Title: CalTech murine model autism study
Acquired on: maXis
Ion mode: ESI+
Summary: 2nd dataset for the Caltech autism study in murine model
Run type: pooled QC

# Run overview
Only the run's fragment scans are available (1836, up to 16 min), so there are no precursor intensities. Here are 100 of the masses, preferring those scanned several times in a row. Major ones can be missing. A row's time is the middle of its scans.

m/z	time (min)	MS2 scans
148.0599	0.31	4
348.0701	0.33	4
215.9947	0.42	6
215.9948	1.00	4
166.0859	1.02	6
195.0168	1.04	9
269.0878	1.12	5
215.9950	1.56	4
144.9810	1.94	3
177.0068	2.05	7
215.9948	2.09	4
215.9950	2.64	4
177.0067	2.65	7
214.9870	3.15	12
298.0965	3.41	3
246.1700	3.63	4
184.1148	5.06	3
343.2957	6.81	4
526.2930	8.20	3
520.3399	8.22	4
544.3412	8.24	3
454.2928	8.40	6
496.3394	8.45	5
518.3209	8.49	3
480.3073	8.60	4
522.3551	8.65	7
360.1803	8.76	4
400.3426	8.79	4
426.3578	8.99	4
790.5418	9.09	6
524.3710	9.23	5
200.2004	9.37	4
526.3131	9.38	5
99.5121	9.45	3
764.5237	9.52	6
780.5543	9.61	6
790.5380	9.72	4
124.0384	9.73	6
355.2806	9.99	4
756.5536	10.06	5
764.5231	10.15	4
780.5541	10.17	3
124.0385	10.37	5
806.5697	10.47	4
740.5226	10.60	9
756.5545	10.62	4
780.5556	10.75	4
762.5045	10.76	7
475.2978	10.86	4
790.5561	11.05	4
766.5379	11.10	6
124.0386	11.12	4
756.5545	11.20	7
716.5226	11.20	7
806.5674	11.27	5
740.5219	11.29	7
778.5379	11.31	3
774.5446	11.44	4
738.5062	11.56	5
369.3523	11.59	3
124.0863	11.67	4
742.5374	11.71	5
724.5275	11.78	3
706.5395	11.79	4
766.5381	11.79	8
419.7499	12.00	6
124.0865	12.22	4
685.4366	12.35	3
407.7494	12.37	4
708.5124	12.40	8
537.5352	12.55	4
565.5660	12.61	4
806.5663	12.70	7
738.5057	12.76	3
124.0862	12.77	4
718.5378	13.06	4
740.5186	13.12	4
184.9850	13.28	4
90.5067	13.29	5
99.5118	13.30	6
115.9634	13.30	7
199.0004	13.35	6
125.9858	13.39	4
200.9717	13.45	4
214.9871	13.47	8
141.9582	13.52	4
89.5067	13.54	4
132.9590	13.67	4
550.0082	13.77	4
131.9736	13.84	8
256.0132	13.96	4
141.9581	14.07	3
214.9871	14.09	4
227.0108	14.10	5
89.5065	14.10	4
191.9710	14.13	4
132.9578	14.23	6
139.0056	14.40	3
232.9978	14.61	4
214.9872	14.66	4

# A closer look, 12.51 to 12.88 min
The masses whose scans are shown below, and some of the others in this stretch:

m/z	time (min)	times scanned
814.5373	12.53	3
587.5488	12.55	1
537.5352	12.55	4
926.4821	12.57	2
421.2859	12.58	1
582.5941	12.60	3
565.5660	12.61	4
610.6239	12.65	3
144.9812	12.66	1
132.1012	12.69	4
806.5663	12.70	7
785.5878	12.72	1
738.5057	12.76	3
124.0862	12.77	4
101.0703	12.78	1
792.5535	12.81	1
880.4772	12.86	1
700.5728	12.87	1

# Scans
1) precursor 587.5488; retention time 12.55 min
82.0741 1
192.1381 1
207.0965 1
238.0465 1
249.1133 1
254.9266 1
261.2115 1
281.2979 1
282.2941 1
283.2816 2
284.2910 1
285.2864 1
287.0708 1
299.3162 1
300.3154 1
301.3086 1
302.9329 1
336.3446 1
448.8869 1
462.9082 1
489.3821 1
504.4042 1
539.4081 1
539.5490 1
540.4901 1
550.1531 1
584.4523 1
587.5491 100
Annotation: Composition C36H72N2NaO2+; not identified further. Another ion of the same compound would help confirm this.

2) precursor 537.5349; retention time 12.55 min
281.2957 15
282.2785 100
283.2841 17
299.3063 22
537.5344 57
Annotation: Tentatively N-[2-(hexadecanoylamino)ethyl]hexadecanamide, CCCCCCCCCCCCCCCC(=O)NCCNC(=O)CCCCCCCCCCCCCCC or a related isomer (C34H68N2O2, [M+H]+). Likely class: Fatty Acyls.
Chance of each structure for C34H68N2O2 [M+H]+:
  N-[2-(hexadecanoylamino)ethyl]hexadecanamide, CCCCCCCCCCCCCCCC(=O)NCCNC(=O)CCCCCCCCCCCCCCC, p=0.49
  none of these, p=0.51
Peaks:
  281.2957 = C18H37N2+
  282.2785 = C18H36NO+
  299.3063 = C18H39N2O+
  537.5344 = C34H69N2O2+ precursor

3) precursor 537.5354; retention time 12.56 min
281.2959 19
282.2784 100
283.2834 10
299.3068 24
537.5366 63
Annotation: Tentatively N-[2-(hexadecanoylamino)ethyl]hexadecanamide, CCCCCCCCCCCCCCCC(=O)NCCNC(=O)CCCCCCCCCCCCCCC or a related isomer (C34H68N2O2, [M+H]+). Likely class: Fatty Acyls.
Chance of each structure for C34H68N2O2 [M+H]+:
  N-[2-(hexadecanoylamino)ethyl]hexadecanamide, CCCCCCCCCCCCCCCC(=O)NCCNC(=O)CCCCCCCCCCCCCCC, p=0.49
  none of these, p=0.51
Peaks:
  281.2959 = C18H37N2+
  282.2784 = C18H36NO+
  299.3068 = C18H39N2O+
  537.5366 = C34H69N2O2+ precursor

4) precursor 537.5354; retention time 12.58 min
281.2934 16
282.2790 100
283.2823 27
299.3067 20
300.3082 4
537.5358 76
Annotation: Tentatively N-[2-(hexadecanoylamino)ethyl]hexadecanamide, CCCCCCCCCCCCCCCC(=O)NCCNC(=O)CCCCCCCCCCCCCCC or a related isomer (C34H68N2O2, [M+H]+). Likely class: Fatty Acyls.
Chance of each structure for C34H68N2O2 [M+H]+:
  N-[2-(hexadecanoylamino)ethyl]hexadecanamide, CCCCCCCCCCCCCCCC(=O)NCCNC(=O)CCCCCCCCCCCCCCC, p=0.49
  none of these, p=0.51
Peaks:
  281.2934 = C18H37N2+
  282.2790 = C18H36NO+
  299.3067 = C18H39N2O+
  537.5358 = C34H69N2O2+ precursor

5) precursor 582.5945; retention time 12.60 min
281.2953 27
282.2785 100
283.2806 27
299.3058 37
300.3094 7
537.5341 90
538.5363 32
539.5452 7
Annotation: Tentatively N-[2-(hexadecanoylamino)ethyl]octadecanamide, CCCCCCCCCCCCCCCCCC(=O)NCCNC(=O)CCCCCCCCCCCCCCC or a related isomer (C36H72N2O2, [M+NH4]+).
Peaks:
  281.2953 = C18H37N2+
  282.2785 = C18H36NO+
  299.3058 = C18H39N2O+
  537.5341 = C34H69N2O2+ (loss of C2H7N)

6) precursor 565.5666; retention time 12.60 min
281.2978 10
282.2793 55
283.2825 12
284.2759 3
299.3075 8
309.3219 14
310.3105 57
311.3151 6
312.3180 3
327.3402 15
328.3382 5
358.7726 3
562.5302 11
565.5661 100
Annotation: Appears at about the same time as scan 5, and together they fit one molecule, C36H72N2O2, as [M+NH4]+ there and [M+H]+ here. Likely N-[2-(hexadecanoylamino)ethyl]octadecanamide, CCCCCCCCCCCCCCCCCC(=O)NCCNC(=O)CCCCCCCCCCCCCCC or a close isomer (C36H72N2O2, [M+H]+). Likely class: Fatty Acyls. A better scan would help confirm this.
Peaks:
  282.2793 = C18H36NO+
  299.3075 = C18H39N2O+
  310.3105 = C20H40NO+
  565.5661 = C36H73N2O2+ precursor

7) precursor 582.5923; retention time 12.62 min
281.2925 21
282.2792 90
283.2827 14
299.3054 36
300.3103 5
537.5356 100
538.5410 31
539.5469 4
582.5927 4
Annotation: Appears at about the same time as scan 6, and together they fit one molecule, C36H72N2O2, as [M+H]+ there and [M+NH4]+ here. Tentatively N-[2-(hexadecanoylamino)ethyl]octadecanamide, CCCCCCCCCCCCCCCCCC(=O)NCCNC(=O)CCCCCCCCCCCCCCC or a related isomer (C36H72N2O2, [M+NH4]+).
Peaks:
  281.2925 = C18H37N2+
  282.2792 = C18H36NO+
  299.3054 = C18H39N2O+
  537.5356 = C34H69N2O2+ (loss of C2H7N)
  582.5927 = C36H76N3O2+ precursor

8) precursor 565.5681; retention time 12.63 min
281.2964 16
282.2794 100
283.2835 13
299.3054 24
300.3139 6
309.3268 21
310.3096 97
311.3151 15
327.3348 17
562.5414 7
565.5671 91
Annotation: Appears at about the same time as scan 5, and the two masses fit one molecule, C36H72N2O2, as [M+NH4]+ there and [M+H]+ here. Tentatively N-[2-(hexadecanoylamino)ethyl]octadecanamide, CCCCCCCCCCCCCCCCCC(=O)NCCNC(=O)CCCCCCCCCCCCCCC or a related isomer (C36H72N2O2, [M+H]+).
Peaks:
  281.2964 = C18H37N2+
  282.2794 = C18H36NO+
  299.3054 = C18H39N2O+
  309.3268 = C20H41N2+
  310.3096 = C20H40NO+
  327.3348 = C20H43N2O+
  565.5671 = C36H73N2O2+ precursor

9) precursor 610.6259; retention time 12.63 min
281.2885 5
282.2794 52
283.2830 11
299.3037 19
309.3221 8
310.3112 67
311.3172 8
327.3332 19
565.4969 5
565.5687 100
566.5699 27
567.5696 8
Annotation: Mass differences fit C2H7N to 565.5687. Ranked ion formulas (unconfirmed): C38H80N3O2+ 0.19.

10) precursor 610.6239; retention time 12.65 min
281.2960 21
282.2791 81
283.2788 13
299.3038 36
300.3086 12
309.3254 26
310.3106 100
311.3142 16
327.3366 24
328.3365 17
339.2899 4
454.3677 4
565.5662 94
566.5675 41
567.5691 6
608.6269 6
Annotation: Tentative composition C38H80N3O2+. Another ion of the same compound would help confirm this.
Peaks:
  281.2960 = C18H37N2+
  282.2791 = C18H36NO+
  299.3038 = C18H39N2O+
  309.3254 = C20H41N2+
  310.3106 = C20H40NO+
  327.3366 = C20H43N2O+
  565.5662 = C36H73N2O2+ (loss of C2H7N)

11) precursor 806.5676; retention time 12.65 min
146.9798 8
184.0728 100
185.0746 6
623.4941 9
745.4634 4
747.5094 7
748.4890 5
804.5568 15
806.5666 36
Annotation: Likely formula C46H80NO8P ([M+H]+, ion C46H81NO8P+). Likely class: Glycerophospholipids.
Peaks:
  184.0728 = C5H15NO4P+
  748.4890 = C42H71NO8P+ (loss of C4H10)
  806.5666 = C46H81NO8P+ precursor

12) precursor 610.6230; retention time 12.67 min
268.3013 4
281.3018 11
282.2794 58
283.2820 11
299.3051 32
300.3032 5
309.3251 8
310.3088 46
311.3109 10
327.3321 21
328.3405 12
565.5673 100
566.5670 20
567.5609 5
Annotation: Tentative composition C38H80N3O2+. Another ion of the same compound would help confirm this.
Peaks:
  268.3013 = C18H38N+
  282.2794 = C18H36NO+
  299.3051 = C18H39N2O+
  309.3251 = C20H41N2+
  310.3088 = C20H40NO+
  565.5673 = C36H73N2O2+ (loss of C2H7N)

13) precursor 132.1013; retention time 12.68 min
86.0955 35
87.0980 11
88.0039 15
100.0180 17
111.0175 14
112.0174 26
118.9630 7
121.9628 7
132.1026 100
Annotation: Likely formula C6H13NO2 ([M+H]+, ion C6H14NO2+).

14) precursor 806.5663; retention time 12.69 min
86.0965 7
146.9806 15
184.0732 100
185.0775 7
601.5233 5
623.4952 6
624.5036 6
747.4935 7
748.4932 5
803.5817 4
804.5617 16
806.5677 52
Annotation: Likely formula C46H80NO8P ([M+H]+, ion C46H81NO8P+). Likely class: Glycerophospholipids.
Peaks:
  86.0965 = C5H12N+
  184.0732 = C5H15NO4P+
  747.4935 = C43H72O8P+ (loss of C3H9N)
  748.4932 = C42H71NO8P+ (loss of C4H10)
  806.5677 = C46H81NO8P+ precursor

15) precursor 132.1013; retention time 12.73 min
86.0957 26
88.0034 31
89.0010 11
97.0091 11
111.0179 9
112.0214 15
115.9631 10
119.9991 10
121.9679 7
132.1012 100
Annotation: Composition C6H14NO2+; not identified further. A better scan would help confirm this.

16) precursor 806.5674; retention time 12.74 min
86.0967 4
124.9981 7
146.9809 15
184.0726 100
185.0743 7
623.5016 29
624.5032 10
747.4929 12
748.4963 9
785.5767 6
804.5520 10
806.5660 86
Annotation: Likely formula C46H80NO8P ([M+H]+, ion C46H81NO8P+). Likely class: Glycerophospholipids.
Peaks:
  86.0967 = C5H12N+
  184.0726 = C5H15NO4P+
  747.4929 = C43H72O8P+ (loss of C3H9N)
  806.5660 = C46H81NO8P+ precursor

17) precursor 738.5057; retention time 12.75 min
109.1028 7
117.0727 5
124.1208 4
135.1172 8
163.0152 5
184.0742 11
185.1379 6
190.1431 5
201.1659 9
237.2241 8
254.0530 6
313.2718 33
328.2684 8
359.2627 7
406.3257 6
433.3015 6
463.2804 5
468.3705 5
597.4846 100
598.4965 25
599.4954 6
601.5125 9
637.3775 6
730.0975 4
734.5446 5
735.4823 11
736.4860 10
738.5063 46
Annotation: Composition C41H73NO8P+; not identified further.

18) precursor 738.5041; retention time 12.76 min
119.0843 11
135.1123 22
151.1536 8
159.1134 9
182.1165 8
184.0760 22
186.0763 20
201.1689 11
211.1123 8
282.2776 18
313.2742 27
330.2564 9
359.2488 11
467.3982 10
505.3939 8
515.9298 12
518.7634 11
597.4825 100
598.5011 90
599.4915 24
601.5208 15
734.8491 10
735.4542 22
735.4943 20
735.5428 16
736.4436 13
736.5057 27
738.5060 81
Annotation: Tentative composition C41H73NO8P+.

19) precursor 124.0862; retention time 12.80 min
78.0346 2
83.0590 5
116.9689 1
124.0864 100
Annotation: Tentative composition C6H10N3+.
Peaks:
  78.0346 = C5H4N+ (loss of CH6N2)
  83.0590 = C4H7N2+ (loss of C2H3N)
  124.0864 = C6H10N3+ precursor

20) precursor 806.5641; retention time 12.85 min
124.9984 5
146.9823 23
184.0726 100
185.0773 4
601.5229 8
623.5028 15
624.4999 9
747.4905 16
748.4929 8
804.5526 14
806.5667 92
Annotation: Likely formula C46H80NO8P ([M+H]+, ion C46H81NO8P+). Likely class: Glycerophospholipids.
Peaks:
  124.9984 = C2H6O4P+
  184.0726 = C5H15NO4P+
  747.4905 = C43H72O8P+ (loss of C3H9N)
  806.5667 = C46H81NO8P+ precursor

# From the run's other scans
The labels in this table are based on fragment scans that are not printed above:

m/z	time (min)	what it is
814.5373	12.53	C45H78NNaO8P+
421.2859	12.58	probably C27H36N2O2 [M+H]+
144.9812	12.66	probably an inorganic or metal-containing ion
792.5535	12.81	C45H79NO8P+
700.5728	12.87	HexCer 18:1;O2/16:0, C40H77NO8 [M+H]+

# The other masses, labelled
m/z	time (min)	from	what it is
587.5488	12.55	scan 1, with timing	probably [M+Na]+ of the molecule that gives 565.5660 (likely N-[2-(hexadecanoylamino)ethyl]octadecanamide or an isomer), usually a lab contaminant
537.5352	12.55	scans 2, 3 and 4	tentatively N-[2-(hexadecanoylamino)ethyl]hexadecanamide or an isomer, C34H68N2O2 [M+H]+, usually a lab contaminant
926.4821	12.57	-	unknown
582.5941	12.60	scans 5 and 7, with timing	probably [M+NH4]+ of the molecule that gives 565.5660 (likely N-[2-(hexadecanoylamino)ethyl]octadecanamide or an isomer), usually a lab contaminant
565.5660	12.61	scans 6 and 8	likely N-[2-(hexadecanoylamino)ethyl]octadecanamide or an isomer, C36H72N2O2 [M+H]+, usually a lab contaminant
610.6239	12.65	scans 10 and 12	tentatively C38H80N3O2+
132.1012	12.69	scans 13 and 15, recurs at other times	probably C6H13NO2 [M+H]+ (perhaps background, or a peak's tail)
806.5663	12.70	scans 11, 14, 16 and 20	probably C46H80NO8P [M+H]+
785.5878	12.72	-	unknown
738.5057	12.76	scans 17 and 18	probably C41H73NO8P+
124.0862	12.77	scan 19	tentatively C6H10N3+
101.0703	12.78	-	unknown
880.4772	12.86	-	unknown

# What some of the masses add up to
- At 12.61 min, 3 masses probably come from one molecule, likely N-[2-(hexadecanoylamino)ethyl]octadecanamide or an isomer (C36H72N2O2), usually a lab contaminant: 565.5660 [M+H]+, 587.5488 [M+Na]+ and 582.5941 [M+NH4]+.